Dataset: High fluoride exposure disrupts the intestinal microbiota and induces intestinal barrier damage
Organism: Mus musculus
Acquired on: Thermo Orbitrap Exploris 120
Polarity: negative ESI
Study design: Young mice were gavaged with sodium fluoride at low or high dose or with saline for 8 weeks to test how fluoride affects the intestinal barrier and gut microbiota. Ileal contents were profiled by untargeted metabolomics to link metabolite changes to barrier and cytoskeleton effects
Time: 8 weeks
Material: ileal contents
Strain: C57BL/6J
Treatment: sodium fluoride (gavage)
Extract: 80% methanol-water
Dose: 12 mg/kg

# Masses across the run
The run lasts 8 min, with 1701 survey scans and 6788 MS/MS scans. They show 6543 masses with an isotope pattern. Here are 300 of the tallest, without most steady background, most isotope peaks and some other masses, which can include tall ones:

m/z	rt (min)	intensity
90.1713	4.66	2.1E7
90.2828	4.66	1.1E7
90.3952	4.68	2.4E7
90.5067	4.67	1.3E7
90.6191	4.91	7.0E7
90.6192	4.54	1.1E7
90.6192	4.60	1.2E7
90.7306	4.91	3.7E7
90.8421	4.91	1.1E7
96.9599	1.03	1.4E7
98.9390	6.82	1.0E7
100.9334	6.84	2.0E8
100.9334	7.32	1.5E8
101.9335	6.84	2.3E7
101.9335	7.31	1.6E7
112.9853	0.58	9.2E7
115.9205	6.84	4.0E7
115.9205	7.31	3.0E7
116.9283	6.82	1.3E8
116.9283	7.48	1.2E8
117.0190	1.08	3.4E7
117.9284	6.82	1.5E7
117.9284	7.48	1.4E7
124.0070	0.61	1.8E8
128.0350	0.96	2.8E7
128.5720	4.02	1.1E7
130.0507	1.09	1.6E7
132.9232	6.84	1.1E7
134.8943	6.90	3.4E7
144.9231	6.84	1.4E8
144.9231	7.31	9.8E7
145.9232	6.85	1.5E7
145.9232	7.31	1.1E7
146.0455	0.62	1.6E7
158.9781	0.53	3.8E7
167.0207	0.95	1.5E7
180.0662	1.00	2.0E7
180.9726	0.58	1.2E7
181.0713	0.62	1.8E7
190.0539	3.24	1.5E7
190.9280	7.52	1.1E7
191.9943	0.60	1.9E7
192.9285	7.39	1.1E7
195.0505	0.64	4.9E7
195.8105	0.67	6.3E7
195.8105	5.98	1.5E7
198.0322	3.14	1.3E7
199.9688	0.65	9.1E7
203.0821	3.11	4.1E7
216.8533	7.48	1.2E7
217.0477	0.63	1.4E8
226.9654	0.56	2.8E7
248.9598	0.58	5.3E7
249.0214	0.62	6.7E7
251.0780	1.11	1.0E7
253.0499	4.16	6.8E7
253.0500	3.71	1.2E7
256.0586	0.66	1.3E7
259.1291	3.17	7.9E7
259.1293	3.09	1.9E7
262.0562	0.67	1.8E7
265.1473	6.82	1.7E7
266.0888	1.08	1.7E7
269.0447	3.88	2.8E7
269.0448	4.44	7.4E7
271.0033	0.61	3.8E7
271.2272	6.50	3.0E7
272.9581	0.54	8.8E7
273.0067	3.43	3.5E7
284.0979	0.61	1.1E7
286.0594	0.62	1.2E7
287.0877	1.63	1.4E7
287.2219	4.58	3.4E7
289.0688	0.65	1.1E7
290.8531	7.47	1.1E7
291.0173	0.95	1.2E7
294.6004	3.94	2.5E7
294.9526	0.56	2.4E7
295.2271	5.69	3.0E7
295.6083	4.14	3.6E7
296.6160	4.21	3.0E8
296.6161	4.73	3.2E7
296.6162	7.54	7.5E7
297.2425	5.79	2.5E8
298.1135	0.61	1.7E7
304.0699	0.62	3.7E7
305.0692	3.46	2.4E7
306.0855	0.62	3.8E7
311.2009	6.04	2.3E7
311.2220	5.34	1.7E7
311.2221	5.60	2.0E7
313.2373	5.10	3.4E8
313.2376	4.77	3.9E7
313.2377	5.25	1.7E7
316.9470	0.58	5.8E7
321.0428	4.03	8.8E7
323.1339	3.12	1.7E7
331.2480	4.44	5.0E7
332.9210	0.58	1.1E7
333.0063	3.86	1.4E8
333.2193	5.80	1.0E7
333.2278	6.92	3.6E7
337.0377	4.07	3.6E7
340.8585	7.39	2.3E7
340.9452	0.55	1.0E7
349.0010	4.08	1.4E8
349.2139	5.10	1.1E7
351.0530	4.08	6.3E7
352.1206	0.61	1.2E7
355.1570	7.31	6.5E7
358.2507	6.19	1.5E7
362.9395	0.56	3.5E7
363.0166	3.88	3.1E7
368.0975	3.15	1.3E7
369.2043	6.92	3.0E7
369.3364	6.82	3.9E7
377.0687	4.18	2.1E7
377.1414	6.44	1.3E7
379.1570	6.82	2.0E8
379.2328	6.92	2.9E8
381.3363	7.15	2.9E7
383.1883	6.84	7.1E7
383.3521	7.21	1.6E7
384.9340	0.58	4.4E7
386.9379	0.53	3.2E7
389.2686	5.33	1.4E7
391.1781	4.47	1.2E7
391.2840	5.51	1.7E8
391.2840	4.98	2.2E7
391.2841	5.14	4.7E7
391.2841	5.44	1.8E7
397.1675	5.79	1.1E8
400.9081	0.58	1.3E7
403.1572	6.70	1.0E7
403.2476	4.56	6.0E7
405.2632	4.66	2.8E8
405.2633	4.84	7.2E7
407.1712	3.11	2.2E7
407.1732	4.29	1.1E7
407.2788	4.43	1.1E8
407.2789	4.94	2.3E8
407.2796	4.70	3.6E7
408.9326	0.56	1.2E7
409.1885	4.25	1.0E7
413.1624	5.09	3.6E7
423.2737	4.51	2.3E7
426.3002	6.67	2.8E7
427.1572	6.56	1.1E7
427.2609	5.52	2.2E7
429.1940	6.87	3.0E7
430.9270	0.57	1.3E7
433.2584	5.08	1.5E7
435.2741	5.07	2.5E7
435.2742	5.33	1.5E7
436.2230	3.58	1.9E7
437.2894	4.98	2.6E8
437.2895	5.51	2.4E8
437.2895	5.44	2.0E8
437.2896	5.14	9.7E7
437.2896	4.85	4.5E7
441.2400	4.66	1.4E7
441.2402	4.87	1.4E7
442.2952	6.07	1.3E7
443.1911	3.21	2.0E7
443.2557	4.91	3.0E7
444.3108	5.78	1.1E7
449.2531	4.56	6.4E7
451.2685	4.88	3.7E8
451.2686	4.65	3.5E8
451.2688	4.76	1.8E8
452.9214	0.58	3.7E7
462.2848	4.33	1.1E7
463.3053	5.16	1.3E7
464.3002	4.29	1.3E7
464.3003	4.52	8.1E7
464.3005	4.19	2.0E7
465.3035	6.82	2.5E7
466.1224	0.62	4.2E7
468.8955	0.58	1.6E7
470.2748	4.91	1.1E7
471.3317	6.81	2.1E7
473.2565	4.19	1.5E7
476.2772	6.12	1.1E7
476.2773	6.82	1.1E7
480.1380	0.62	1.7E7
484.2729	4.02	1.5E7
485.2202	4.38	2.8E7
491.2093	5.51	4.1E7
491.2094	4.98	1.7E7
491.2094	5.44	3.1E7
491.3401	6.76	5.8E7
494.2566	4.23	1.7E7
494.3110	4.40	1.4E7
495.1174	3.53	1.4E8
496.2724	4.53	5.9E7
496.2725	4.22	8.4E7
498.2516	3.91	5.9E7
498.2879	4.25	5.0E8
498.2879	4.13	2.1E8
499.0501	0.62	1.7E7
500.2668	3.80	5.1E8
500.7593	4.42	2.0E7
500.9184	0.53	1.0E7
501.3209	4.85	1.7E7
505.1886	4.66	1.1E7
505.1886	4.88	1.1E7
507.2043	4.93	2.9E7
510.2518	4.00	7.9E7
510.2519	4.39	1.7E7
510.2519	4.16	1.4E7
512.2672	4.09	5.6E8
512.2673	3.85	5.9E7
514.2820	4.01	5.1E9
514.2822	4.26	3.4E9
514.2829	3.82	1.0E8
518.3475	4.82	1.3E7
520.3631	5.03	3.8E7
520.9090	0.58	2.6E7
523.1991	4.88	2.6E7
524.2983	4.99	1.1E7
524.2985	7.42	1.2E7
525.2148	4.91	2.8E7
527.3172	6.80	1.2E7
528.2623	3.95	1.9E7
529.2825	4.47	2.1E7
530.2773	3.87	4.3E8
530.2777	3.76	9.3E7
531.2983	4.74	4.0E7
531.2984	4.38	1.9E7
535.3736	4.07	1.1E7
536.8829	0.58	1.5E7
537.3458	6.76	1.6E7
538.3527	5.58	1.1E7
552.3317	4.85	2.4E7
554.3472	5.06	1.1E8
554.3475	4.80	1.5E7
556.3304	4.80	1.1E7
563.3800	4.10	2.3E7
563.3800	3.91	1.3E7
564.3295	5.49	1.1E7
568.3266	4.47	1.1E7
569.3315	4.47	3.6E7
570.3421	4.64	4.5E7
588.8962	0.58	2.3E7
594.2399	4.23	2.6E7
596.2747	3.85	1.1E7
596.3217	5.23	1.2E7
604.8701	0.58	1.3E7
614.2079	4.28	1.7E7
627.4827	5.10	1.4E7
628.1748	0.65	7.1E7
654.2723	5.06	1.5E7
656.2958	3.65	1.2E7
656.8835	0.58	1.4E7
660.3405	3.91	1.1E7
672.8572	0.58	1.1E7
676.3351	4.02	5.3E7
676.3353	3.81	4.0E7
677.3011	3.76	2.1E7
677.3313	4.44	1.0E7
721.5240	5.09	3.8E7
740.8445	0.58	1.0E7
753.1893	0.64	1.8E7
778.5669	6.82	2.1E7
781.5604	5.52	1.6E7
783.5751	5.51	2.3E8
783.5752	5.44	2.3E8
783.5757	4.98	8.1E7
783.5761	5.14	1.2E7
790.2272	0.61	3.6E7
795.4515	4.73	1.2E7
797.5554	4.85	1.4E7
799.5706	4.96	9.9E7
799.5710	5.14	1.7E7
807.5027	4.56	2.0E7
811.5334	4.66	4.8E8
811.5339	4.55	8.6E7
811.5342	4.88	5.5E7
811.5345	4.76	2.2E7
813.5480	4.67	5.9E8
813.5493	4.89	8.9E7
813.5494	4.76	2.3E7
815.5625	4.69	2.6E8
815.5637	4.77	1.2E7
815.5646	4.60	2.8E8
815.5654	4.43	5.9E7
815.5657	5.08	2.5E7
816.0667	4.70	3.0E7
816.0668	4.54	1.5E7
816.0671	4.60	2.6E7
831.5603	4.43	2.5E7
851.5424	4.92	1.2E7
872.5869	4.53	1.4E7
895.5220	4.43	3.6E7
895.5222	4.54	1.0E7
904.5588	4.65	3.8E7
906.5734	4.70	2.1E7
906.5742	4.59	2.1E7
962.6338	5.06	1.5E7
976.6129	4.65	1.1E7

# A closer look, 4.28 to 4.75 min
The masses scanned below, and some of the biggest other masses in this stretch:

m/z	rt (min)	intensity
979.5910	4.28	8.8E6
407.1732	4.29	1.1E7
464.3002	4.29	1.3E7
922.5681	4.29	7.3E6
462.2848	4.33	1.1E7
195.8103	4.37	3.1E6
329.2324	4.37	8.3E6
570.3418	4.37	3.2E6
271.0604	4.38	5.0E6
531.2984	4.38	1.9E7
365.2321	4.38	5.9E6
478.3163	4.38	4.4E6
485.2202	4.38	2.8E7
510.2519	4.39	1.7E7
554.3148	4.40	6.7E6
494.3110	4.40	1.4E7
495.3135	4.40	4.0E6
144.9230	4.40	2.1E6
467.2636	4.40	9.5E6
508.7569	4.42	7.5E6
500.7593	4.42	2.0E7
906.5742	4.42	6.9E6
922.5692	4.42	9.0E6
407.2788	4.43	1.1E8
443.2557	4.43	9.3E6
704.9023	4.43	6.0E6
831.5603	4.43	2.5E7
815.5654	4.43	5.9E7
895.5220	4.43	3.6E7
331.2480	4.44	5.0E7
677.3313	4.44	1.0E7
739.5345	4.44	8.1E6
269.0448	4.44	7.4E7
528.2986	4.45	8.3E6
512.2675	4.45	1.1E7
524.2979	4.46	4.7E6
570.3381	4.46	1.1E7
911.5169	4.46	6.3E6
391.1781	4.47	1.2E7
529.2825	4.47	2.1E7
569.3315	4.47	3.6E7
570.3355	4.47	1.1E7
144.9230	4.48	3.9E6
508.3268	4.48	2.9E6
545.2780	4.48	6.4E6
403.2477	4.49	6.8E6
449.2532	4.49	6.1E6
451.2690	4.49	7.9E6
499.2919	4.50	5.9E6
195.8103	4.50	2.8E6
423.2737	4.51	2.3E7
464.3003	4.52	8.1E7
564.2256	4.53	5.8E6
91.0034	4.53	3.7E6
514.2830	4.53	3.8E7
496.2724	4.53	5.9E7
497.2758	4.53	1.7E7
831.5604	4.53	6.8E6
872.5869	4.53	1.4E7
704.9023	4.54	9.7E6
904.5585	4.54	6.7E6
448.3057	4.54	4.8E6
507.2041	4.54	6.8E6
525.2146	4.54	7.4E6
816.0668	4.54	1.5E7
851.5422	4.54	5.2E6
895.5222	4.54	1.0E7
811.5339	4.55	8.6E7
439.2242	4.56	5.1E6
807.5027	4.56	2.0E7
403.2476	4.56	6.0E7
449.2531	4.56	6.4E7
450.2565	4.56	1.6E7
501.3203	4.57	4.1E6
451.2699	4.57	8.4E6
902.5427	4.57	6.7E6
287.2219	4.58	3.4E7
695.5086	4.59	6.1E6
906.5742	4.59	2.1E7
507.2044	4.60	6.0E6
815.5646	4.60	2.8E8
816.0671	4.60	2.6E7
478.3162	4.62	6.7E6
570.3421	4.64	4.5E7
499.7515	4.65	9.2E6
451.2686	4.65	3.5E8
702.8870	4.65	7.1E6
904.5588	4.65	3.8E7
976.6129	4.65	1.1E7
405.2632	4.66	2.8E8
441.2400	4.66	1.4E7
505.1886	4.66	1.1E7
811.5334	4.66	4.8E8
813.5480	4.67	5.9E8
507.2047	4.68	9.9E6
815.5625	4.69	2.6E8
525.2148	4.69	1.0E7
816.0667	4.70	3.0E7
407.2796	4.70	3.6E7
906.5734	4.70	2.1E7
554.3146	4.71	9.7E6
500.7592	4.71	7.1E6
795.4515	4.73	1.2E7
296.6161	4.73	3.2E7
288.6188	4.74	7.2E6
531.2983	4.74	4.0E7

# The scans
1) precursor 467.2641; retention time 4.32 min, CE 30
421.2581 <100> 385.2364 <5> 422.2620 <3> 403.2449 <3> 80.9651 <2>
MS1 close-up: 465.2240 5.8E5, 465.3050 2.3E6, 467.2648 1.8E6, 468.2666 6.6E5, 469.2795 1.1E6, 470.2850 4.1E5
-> Composition C25H39O8-; not identified further.

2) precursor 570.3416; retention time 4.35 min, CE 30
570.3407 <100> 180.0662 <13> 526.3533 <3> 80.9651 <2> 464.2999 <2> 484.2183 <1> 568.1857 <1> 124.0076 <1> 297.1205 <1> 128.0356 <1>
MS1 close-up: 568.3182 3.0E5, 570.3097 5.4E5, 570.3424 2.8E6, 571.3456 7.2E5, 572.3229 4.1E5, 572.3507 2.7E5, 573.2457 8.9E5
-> Likely Tyr-CA, CC(CCC(=O)NC(Cc1ccc(O)cc1)C(=O)O)C1CCC2C3C(O)CC4CC(O)CCC4(C)C3CC(O)C12C or a close isomer (C33H49NO7, [M-H]-). Class: Steroids and steroid derivatives.
Candidates for C33H49NO7 [M-H]-, with the chance of each: Tyr-CA, CC(CCC(=O)NC(Cc1ccc(O)cc1)C(=O)O)C1CCC2C3C(O)CC4CC(O)CCC4(C)C3CC(O)C12C (0.10) | Tyr-aMCA, CC(CCC(=O)NC(Cc1ccc(O)cc1)C(=O)O)C1CCC2C3C(O)C(O)C4CC(O)CCC4(C)C3CCC12C (in silico) (0.05) | CC(CCC(=O)NC(Cc1ccc(O)cc1)C(=O)O)C1C(O)CC2C3C(O)CC4CC(O)CCC4(C)C3CCC21C (in silico) (0.03) | something else (0.82)

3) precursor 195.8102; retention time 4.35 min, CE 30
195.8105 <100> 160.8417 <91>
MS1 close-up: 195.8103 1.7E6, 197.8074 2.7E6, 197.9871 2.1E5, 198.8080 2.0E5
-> Likely inorganic or metal-containing ion.

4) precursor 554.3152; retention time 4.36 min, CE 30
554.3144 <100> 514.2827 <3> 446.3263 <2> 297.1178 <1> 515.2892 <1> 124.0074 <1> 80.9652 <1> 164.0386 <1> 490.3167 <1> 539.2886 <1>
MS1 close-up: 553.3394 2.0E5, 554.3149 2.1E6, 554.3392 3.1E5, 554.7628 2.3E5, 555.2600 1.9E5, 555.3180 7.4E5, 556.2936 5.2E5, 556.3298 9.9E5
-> Ion C29H48NO7S-, likely [M-H]- of C29H49NO7S; structure open. This scan alone may not settle the call.

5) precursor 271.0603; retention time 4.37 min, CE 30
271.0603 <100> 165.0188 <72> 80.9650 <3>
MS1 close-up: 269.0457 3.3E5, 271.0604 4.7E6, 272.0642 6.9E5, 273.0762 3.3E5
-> [M-H]- of C15H12O5; a weak lead is BIDD:ER0071, O=C1c2c(O)cc(O)cc2OCC1c1ccc(O)cc1 or something close to it.
Candidates for C15H12O5 [M-H]-, with the chance of each: BIDD:ER0071, O=C1c2c(O)cc(O)cc2OCC1c1ccc(O)cc1 (0.41) | 8-Hydroxydihydrodaidzein, O=C1c2ccc(O)c(O)c2OCC1c1ccc(O)cc1 (0.10) | 6-Hydroxydihydrodaidzein, O=C1c2cc(O)c(O)cc2OCC1c1ccc(O)cc1 (0.10) | something else (0.39)

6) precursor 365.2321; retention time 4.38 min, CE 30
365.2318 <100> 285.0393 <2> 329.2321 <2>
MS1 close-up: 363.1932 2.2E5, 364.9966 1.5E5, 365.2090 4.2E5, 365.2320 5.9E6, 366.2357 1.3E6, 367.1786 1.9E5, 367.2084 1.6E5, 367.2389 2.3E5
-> Composition C21H33O5-; not identified further. This scan alone may not settle the call.

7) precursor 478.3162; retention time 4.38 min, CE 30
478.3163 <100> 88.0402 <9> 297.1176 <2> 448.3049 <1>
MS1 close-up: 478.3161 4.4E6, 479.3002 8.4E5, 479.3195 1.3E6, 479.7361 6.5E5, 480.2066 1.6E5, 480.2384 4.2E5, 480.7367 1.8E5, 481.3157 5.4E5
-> Losses from the precursor: CH2O to 448.3049. Ion C27H44NO6-, likely [M-H]- of C27H45NO6; structure open.
Candidates for C27H45NO6 [M-H]-, with the chance of each: Cholylsarcosine, CC(CCC(=O)N(C)CC(=O)O)C1CCC2C3C(O)CC4CC(O)CCC4(C)C3CC(O)C12C (0.18) | Ala-CA, CC(NC(=O)CCC(C)C1CCC2C3C(O)CC4CC(O)CCC4(C)C3CC(O)C12C)C(=O)O (0.15) | Ala-aMCA, CC(NC(=O)CCC(C)C1CCC2C3C(O)C(O)C4CC(O)CCC4(C)C3CCC12C)C(=O)O (in silico) (0.07) | CNCC(=O)OC1CCC2(C)C(C1)CC(O)C1C2CC(O)C2(C)C(C(C)CCC(=O)O)CCC12 (0.05) | something else (0.55)

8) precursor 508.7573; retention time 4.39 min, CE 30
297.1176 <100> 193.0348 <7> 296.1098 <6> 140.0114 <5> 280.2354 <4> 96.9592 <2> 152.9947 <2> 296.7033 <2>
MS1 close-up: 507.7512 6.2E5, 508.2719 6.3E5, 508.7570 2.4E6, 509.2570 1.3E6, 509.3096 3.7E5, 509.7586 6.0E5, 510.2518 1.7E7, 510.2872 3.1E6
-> Likely multiply charged ion. This ion alone may not settle the call. The spectrum may be mixed.

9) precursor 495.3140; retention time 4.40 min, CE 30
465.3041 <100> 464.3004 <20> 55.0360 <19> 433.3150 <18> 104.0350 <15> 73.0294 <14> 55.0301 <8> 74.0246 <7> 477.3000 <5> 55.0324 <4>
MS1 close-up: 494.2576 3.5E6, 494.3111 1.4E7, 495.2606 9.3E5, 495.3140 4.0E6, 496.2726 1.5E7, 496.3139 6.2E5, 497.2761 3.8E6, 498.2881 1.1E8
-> Losses from the precursor: CH2O to 465.3041. Composition C27H44NO7-; not identified further. The selected precursor is its M+1 isotope peak.

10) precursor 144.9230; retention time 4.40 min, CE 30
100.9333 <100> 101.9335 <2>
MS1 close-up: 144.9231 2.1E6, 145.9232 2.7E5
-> Likely inorganic or metal-containing ion.

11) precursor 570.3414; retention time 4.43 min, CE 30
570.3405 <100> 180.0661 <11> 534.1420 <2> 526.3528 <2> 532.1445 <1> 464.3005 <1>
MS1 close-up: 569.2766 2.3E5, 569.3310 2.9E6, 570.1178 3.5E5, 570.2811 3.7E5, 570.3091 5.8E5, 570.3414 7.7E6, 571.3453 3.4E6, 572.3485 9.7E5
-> Losses from the precursor: CO2 to 526.3528. Likely Tyr-CA, CC(CCC(=O)NC(Cc1ccc(O)cc1)C(=O)O)C1CCC2C3C(O)CC4CC(O)CCC4(C)C3CC(O)C12C or a close isomer (C33H49NO7, [M-H]-).
Candidates for C33H49NO7 [M-H]-, with the chance of each: Tyr-CA, CC(CCC(=O)NC(Cc1ccc(O)cc1)C(=O)O)C1CCC2C3C(O)CC4CC(O)CCC4(C)C3CC(O)C12C (0.10) | Tyr-aMCA, CC(CCC(=O)NC(Cc1ccc(O)cc1)C(=O)O)C1CCC2C3C(O)C(O)C4CC(O)CCC4(C)C3CCC12C (in silico) (0.05) | CC(CCC(=O)NC(Cc1ccc(O)cc1)C(=O)O)C1C(O)CC2C3C(O)CC4CC(O)CCC4(C)C3CCC21C (in silico) (0.03) | something else (0.82)

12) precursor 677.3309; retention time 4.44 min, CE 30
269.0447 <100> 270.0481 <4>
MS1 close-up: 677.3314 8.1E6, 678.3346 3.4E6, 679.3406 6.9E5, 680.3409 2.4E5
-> Tentative composition C39H49O10-.

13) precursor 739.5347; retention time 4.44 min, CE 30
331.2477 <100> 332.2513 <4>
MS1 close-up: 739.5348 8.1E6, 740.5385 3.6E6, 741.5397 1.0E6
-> Tentative composition C42H75O10-.

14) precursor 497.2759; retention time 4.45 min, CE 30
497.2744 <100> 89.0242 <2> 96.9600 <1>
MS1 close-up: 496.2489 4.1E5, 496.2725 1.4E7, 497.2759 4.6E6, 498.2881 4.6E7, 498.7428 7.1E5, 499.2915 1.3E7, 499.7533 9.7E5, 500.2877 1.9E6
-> Tentative composition C26H41O9-. This ion alone may not settle the call.

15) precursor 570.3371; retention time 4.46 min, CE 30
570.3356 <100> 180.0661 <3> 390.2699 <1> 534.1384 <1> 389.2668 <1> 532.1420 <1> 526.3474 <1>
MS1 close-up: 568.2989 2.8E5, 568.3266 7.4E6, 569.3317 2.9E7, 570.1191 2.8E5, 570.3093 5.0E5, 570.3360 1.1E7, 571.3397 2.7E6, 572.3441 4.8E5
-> Losses from the precursor: CO2 to 526.3474. Tentative composition C30H49O10-. The selected precursor is its M+1 isotope peak.

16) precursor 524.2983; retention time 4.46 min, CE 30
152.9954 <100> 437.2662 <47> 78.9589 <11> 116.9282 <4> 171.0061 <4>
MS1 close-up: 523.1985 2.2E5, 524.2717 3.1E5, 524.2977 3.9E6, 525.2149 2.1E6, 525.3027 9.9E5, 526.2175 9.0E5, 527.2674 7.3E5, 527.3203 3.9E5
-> A weak lead: LPS 18:0, C24H48NO9P, [M-H]-.

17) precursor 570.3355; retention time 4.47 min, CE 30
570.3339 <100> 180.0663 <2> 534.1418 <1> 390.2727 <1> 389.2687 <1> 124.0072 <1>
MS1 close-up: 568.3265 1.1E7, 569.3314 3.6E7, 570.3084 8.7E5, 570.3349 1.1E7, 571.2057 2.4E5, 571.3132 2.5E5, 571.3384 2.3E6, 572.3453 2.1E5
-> Losses from the precursor: C6H12O6 to 390.2727. Tentative composition C33H46NO7-. The selected precursor is its M+2 isotope peak.

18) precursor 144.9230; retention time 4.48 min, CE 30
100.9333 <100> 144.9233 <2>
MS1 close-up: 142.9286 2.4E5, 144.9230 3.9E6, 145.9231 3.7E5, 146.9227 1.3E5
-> Likely inorganic or metal-containing ion. This scan alone may not settle the call.

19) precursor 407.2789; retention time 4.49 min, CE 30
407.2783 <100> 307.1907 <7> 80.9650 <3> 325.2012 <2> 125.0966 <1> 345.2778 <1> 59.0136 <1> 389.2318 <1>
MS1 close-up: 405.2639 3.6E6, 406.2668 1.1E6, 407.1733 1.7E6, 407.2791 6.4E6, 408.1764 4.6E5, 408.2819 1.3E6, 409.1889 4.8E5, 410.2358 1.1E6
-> Tentative composition C24H39O5-. May be an in-source fragment.

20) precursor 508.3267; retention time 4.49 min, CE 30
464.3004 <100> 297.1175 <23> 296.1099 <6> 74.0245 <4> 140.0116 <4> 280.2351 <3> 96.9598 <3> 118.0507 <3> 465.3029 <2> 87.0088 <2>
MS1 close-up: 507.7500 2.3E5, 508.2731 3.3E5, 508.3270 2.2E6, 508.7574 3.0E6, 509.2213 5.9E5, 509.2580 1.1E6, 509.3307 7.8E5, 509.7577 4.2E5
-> Likely Thr-CA, CC(O)C(NC(=O)CCC(C)C1CCC2C3C(O)CC4CC(O)CCC4(C)C3CC(O)C12C)C(=O)O or a close isomer (C28H47NO7, [M-H]-). The spectrum may be mixed.

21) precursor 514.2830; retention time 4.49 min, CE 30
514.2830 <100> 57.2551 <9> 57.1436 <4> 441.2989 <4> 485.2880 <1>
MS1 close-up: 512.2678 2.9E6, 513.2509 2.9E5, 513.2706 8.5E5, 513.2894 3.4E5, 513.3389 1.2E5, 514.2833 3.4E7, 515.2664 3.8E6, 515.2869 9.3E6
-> Tentative composition C26H44NO7S-. This scan alone may not settle the call.

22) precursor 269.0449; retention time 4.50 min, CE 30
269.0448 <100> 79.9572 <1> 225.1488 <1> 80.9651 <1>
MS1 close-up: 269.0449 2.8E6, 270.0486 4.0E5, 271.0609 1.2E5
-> Composition C15H9O5-; not identified further. May be an in-source fragment.

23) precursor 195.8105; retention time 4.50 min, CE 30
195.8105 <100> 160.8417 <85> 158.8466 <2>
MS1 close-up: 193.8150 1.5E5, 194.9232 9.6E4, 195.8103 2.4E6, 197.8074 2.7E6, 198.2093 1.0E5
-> Likely inorganic or metal-containing ion.

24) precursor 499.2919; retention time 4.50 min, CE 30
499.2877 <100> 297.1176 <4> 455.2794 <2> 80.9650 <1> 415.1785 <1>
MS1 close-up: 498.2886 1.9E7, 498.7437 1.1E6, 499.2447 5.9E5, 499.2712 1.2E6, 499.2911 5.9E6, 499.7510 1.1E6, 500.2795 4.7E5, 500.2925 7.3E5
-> Tentative composition C26H44NO6S-. The selected precursor is its M+1 isotope peak.

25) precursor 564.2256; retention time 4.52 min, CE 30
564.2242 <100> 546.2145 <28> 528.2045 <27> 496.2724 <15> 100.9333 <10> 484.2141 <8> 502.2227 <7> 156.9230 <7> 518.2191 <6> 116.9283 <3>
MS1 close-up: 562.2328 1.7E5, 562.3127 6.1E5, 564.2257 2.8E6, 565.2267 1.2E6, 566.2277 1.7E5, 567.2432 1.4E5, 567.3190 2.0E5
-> Losses from the precursor: H2O to 546.2145, 2 H2O to 528.2045.

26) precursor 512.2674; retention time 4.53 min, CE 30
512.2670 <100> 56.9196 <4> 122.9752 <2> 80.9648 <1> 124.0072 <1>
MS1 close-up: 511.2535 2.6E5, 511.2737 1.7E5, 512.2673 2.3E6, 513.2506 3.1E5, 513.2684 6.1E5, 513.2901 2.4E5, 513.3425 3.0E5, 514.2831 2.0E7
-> Tentative composition C26H42NO7S-. May be an in-source fragment.

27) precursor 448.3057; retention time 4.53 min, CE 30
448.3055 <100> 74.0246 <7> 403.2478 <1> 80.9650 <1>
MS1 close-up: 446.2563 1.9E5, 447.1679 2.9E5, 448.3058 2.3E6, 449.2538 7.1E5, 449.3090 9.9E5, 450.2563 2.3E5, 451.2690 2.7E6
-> Losses from the precursor: C2H7N to 403.2478. [M-H]- of C26H43NO5; a weak lead is glycodeoxycholic acid, CC(CCC(=O)NCC(=O)O)C1CCC2C3CCC4CC(O)CCC4(C)C3CC(O)C12C or something close to it.
Candidates for C26H43NO5 [M-H]-, with the chance of each: glycodeoxycholic acid, CC(CCC(=O)NCC(=O)O)C1CCC2C3CCC4CC(O)CCC4(C)C3CC(O)C12C (0.41) | Glycohyodeoxycholic acid, CC(CCC(=O)NCC(=O)O)C1CCC2C3CC(O)C4CC(O)CCC4(C)C3CCC12C (0.11) | CC(CCC(=O)O)C1CCC2C3C(O)CC4CC(OC(=O)CN)CCC4(C)C3CCC12C (0.08) | CC(CCC(=O)NCC(=O)O)C1CCC2C3C(O)CC4C(O)CCCC4(C)C3CCC12C (0.05) | CC(CCC(=O)NCC(=O)O)C1CCC2C3CCC4CCCC(O)(O)C4(C)C3CCC12C (0.04) | something else (0.31)

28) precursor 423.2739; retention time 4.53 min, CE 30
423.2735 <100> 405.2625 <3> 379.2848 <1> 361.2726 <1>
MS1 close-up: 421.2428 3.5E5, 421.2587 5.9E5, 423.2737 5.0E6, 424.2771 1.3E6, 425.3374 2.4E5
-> Losses from the precursor: H2O to 405.2625, CO2 to 379.2848. [M-H]- of C24H40O6; a weak lead is CC(CCC(=O)O)C1CCC2C3C(O)C(O)C4CC(O)CCC4(C)C3CC(O)C12C or something close to it.
Candidates for C24H40O6 [M-H]-, with the chance of each: CC(CCC(=O)O)C1CCC2C3C(O)C(O)C4CC(O)CCC4(C)C3CC(O)C12C (0.17) | CC(CCC(=O)O)C1(O)CCC2C3C(O)CC4CC(O)CCC4(C)C3CC(O)C21C (0.05) | CC(CCC(=O)O)C1CCC2C3CCC4CC(O)(O)C(O)(O)CC4(C)C3CCC12C (0.04) | something else (0.74)

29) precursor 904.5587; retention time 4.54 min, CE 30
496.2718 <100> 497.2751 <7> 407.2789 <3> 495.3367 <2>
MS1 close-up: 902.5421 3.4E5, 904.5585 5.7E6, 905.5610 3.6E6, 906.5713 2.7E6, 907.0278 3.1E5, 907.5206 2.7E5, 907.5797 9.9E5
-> Tentative composition C50H82NO11S-.
Candidates for C50H83NO11S [M-H]-, with the chance of each: CC(CCC(=O)OC1CCC2(C)C(C1)CC(O)C1C2CC(O)C2(C)C(C(C)CCC(=O)NCCS(=O)(=O)O)CCC12)C1CCC2C3C(O)CC4CC(O)CCC4(C)C3CC(O)C12C (0.18) | CC(CCC(=O)NCCS(=O)(=O)OC1CCC2(C)C(C1)CC(O)C1C2CC(O)C2(C)C(C(C)CCC(=O)O)CCC12)C1CCC2C3C(O)CC4CC(O)CCC4(C)C3CC(O)C12C (0.06) | something else (0.76)

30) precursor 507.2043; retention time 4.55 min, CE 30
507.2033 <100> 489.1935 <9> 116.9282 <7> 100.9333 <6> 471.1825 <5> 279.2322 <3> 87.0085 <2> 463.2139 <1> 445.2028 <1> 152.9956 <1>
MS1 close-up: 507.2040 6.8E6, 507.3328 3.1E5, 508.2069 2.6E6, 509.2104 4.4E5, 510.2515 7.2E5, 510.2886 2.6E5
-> Losses from the precursor: H2O to 489.1935, 2 H2O to 471.1825, CO2 to 463.2139.

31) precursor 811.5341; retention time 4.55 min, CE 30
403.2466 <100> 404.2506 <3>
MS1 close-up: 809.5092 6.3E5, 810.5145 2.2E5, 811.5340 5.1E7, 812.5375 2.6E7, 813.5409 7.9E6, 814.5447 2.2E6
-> Composition C48H75O10-; not identified further. This scan alone may not settle the call.

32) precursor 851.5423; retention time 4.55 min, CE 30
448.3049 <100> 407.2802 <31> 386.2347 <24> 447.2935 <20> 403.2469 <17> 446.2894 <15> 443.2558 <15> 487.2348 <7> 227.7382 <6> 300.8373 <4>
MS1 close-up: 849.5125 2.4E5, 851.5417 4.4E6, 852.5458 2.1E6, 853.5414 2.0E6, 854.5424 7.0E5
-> Composition C48H80ClO10-; not identified further. This ion alone may not settle the call.

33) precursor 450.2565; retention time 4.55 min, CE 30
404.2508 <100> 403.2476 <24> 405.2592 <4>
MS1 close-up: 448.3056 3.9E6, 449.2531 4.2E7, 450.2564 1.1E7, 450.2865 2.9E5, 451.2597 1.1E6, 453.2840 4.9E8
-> Losses from the precursor: CH2O2 to 404.2508. Composition C25H37O7-; not identified further. The selected precursor is its M+1 isotope peak.

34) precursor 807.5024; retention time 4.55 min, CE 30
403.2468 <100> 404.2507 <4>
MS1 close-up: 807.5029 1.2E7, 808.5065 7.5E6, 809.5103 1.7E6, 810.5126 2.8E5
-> Tentative composition C48H71O10-. This ion alone may not settle the call.

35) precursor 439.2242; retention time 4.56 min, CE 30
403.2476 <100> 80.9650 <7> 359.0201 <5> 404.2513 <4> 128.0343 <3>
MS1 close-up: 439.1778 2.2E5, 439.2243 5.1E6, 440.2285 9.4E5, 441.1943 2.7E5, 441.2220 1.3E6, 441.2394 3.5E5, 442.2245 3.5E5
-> Losses from the precursor: HCl to 403.2476. Ion C24H36ClO5-, likely [M+Cl]- of C24H36O5; structure open. This ion alone may not settle the call.

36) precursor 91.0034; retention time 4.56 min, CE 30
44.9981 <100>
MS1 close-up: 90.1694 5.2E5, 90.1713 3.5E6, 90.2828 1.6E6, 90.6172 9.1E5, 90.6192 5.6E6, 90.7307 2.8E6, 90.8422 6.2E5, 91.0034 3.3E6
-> Losses from the precursor: CH2O2 to 44.9981. Composition C2H3O4-; not identified further. This scan alone may not settle the call. The spectrum may be mixed.

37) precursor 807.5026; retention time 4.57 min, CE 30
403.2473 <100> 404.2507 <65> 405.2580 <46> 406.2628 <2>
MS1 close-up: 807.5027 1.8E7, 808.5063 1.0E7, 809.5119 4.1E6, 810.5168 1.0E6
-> Elutes with scan 35, and the two masses fit one molecule, C24H36O5, as [M+Cl]- there and [2M-H]- here. So this ion is probably C48H71O10-.

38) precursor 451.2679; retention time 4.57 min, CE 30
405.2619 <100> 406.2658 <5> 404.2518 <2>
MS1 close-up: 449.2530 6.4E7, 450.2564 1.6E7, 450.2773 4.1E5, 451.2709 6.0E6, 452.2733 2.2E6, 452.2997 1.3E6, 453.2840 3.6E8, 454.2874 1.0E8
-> Losses from the precursor: CH2O2 to 405.2619. Composition C25H39O7-; not identified further.

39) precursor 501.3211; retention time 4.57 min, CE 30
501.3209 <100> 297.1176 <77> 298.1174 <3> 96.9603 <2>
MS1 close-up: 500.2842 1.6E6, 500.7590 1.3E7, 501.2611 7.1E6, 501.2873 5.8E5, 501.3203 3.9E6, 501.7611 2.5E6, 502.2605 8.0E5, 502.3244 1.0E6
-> Tentative composition C30H45O6-. This scan alone may not settle the call. The spectrum may be mixed.

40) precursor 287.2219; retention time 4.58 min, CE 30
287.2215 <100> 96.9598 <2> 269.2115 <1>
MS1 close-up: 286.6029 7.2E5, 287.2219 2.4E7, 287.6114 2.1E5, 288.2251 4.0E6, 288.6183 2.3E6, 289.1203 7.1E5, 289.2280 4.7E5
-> Losses from the precursor: H2O to 269.2115. Composition C16H31O4-; not identified further.

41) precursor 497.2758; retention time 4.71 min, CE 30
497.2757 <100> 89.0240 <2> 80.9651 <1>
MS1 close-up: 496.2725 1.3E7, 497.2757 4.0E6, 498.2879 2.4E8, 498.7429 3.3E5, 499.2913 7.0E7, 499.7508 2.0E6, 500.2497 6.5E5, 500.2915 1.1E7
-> Tentative composition C26H41O9-. This ion alone may not settle the call.

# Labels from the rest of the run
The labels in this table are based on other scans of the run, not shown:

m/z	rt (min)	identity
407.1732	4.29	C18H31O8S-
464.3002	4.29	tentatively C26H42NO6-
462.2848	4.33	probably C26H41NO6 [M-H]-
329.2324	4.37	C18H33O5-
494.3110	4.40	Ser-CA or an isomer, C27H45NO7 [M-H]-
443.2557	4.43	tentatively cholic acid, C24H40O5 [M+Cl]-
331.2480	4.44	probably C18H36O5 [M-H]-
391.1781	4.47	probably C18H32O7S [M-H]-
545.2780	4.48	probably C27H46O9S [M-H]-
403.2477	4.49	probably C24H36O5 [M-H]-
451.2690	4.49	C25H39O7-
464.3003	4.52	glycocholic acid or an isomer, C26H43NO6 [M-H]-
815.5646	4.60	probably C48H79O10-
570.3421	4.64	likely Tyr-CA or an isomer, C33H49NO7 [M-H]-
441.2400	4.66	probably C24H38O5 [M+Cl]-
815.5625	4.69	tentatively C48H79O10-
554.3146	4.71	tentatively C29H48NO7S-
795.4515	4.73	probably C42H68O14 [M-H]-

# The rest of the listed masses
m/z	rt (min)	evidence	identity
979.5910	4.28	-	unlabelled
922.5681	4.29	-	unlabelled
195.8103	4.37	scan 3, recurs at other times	probably an inorganic or metal-containing ion (perhaps background, or a peak's tail)
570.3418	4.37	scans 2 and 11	likely Tyr-CA or an isomer, C33H49NO7 [M-H]-
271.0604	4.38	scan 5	tentatively BIDD:ER0071 or an isomer, C15H12O5 [M-H]-
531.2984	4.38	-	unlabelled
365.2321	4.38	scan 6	probably C21H33O5-
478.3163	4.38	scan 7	probably C27H45NO6 [M-H]-
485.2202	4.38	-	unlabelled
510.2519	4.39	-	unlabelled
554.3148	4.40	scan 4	probably C29H49NO7S [M-H]-
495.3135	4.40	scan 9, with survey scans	probably an isotope peak of 494.3110
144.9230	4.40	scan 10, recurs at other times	probably an inorganic or metal-containing ion (perhaps background, or a peak's tail)
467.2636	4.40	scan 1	C25H39O8-
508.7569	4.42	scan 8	probably a multiply charged ion
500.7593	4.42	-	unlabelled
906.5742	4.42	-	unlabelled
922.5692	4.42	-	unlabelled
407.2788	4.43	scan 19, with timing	probably [M-H]- of the molecule that gives 443.2557 (tentatively cholic acid)
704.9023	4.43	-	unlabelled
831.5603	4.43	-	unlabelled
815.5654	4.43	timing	probably [2M-H]- of the molecule that gives 443.2557 (tentatively cholic acid)
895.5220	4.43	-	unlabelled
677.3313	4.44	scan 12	tentatively C39H49O10-
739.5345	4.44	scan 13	tentatively C42H75O10-
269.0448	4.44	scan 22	probably C15H9O5-
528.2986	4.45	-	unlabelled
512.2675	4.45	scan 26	tentatively C26H42NO7S-
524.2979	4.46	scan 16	tentatively LPS 18:0, C24H48NO9P [M-H]-
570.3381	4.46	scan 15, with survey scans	probably an isotope peak of 569.3315
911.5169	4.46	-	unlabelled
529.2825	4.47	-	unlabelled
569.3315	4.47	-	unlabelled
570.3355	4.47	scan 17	perhaps an isotope peak of C33H46NO7-
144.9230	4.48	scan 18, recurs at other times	probably an inorganic or metal-containing ion (perhaps background, or a peak's tail)
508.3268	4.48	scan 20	likely Thr-CA or an isomer, C28H47NO7 [M-H]- (the spectrum may be mixed)
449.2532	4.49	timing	probably [M+HCOO]- of the molecule that gives 403.2477 (C24H36O5)
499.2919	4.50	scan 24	perhaps an isotope peak of C26H44NO6S-
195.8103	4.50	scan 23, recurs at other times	probably an inorganic or metal-containing ion (perhaps background, or a peak's tail)
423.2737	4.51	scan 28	tentatively CC(CCC(=O)O)C1CCC2C3C(O)C(O)C4CC(O)CCC4(C)C3CC(O)C12C or an isomer, C24H40O6 [M-H]-
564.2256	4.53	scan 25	unlabelled
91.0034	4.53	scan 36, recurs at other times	probably C2H3O4- (the spectrum may be mixed) (perhaps background, or a peak's tail)
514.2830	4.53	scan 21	tentatively C26H44NO7S-
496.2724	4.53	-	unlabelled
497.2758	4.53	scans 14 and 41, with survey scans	probably an isotope peak of 496.2724, and not the ion that its scan alone suggests
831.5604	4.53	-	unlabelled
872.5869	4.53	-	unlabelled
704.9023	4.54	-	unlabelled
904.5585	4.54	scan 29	tentatively C50H82NO11S-
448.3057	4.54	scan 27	tentatively glycodeoxycholic acid or an isomer, C26H43NO5 [M-H]-
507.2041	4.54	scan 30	unlabelled
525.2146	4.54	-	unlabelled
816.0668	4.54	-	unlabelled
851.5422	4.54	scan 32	probably C48H80ClO10-
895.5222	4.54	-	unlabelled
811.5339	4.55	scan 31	probably C48H75O10-
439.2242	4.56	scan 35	probably C24H36O5 [M+Cl]-
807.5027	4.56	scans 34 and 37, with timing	probably [2M-H]- of the molecule that gives 439.2242 (C24H36O5)
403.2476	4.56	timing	probably [M-H]- of the molecule that gives 439.2242 (C24H36O5)
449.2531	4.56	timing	probably [M+HCOO]- of the molecule that gives 439.2242 (C24H36O5)
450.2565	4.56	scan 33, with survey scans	probably an isotope peak of 449.2531
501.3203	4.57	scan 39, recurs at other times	tentatively C30H45O6- (the spectrum may be mixed) (perhaps background, or a peak's tail)
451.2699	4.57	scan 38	probably C25H39O7-
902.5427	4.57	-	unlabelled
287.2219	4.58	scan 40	probably C16H31O4-
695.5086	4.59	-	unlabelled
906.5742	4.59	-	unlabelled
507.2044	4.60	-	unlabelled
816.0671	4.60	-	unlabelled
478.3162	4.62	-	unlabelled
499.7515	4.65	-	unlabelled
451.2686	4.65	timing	probably [M+HCOO]- of the molecule that gives 441.2400 (C24H38O5)
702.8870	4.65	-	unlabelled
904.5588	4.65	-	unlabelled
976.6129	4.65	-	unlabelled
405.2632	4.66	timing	probably [M-H]- of the molecule that gives 441.2400 (C24H38O5)
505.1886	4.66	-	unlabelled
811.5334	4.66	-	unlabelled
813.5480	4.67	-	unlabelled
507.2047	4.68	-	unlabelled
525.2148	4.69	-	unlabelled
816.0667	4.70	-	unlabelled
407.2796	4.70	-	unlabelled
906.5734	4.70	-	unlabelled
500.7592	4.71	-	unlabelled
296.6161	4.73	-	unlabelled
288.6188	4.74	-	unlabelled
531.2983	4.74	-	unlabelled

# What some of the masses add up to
- At 4.43 min, 3 masses probably come from one molecule, tentatively cholic acid (C24H40O5): 443.2557 [M+Cl]-, 407.2788 [M-H]- and 815.5654 [2M-H]-.
- At 4.49 min, 2 masses probably come from one molecule, C24H36O5: 403.2477 [M-H]- and 449.2532 [M+HCOO]-.
- At 4.56 min, 4 masses probably come from one molecule, C24H36O5: 439.2242 [M+Cl]-, 403.2476 [M-H]-, 449.2531 [M+HCOO]- and 807.5027 [2M-H]-.
- At 4.66 min, 3 masses probably come from one molecule, C24H38O5: 441.2400 [M+Cl]-, 405.2632 [M-H]- and 451.2686 [M+HCOO]-.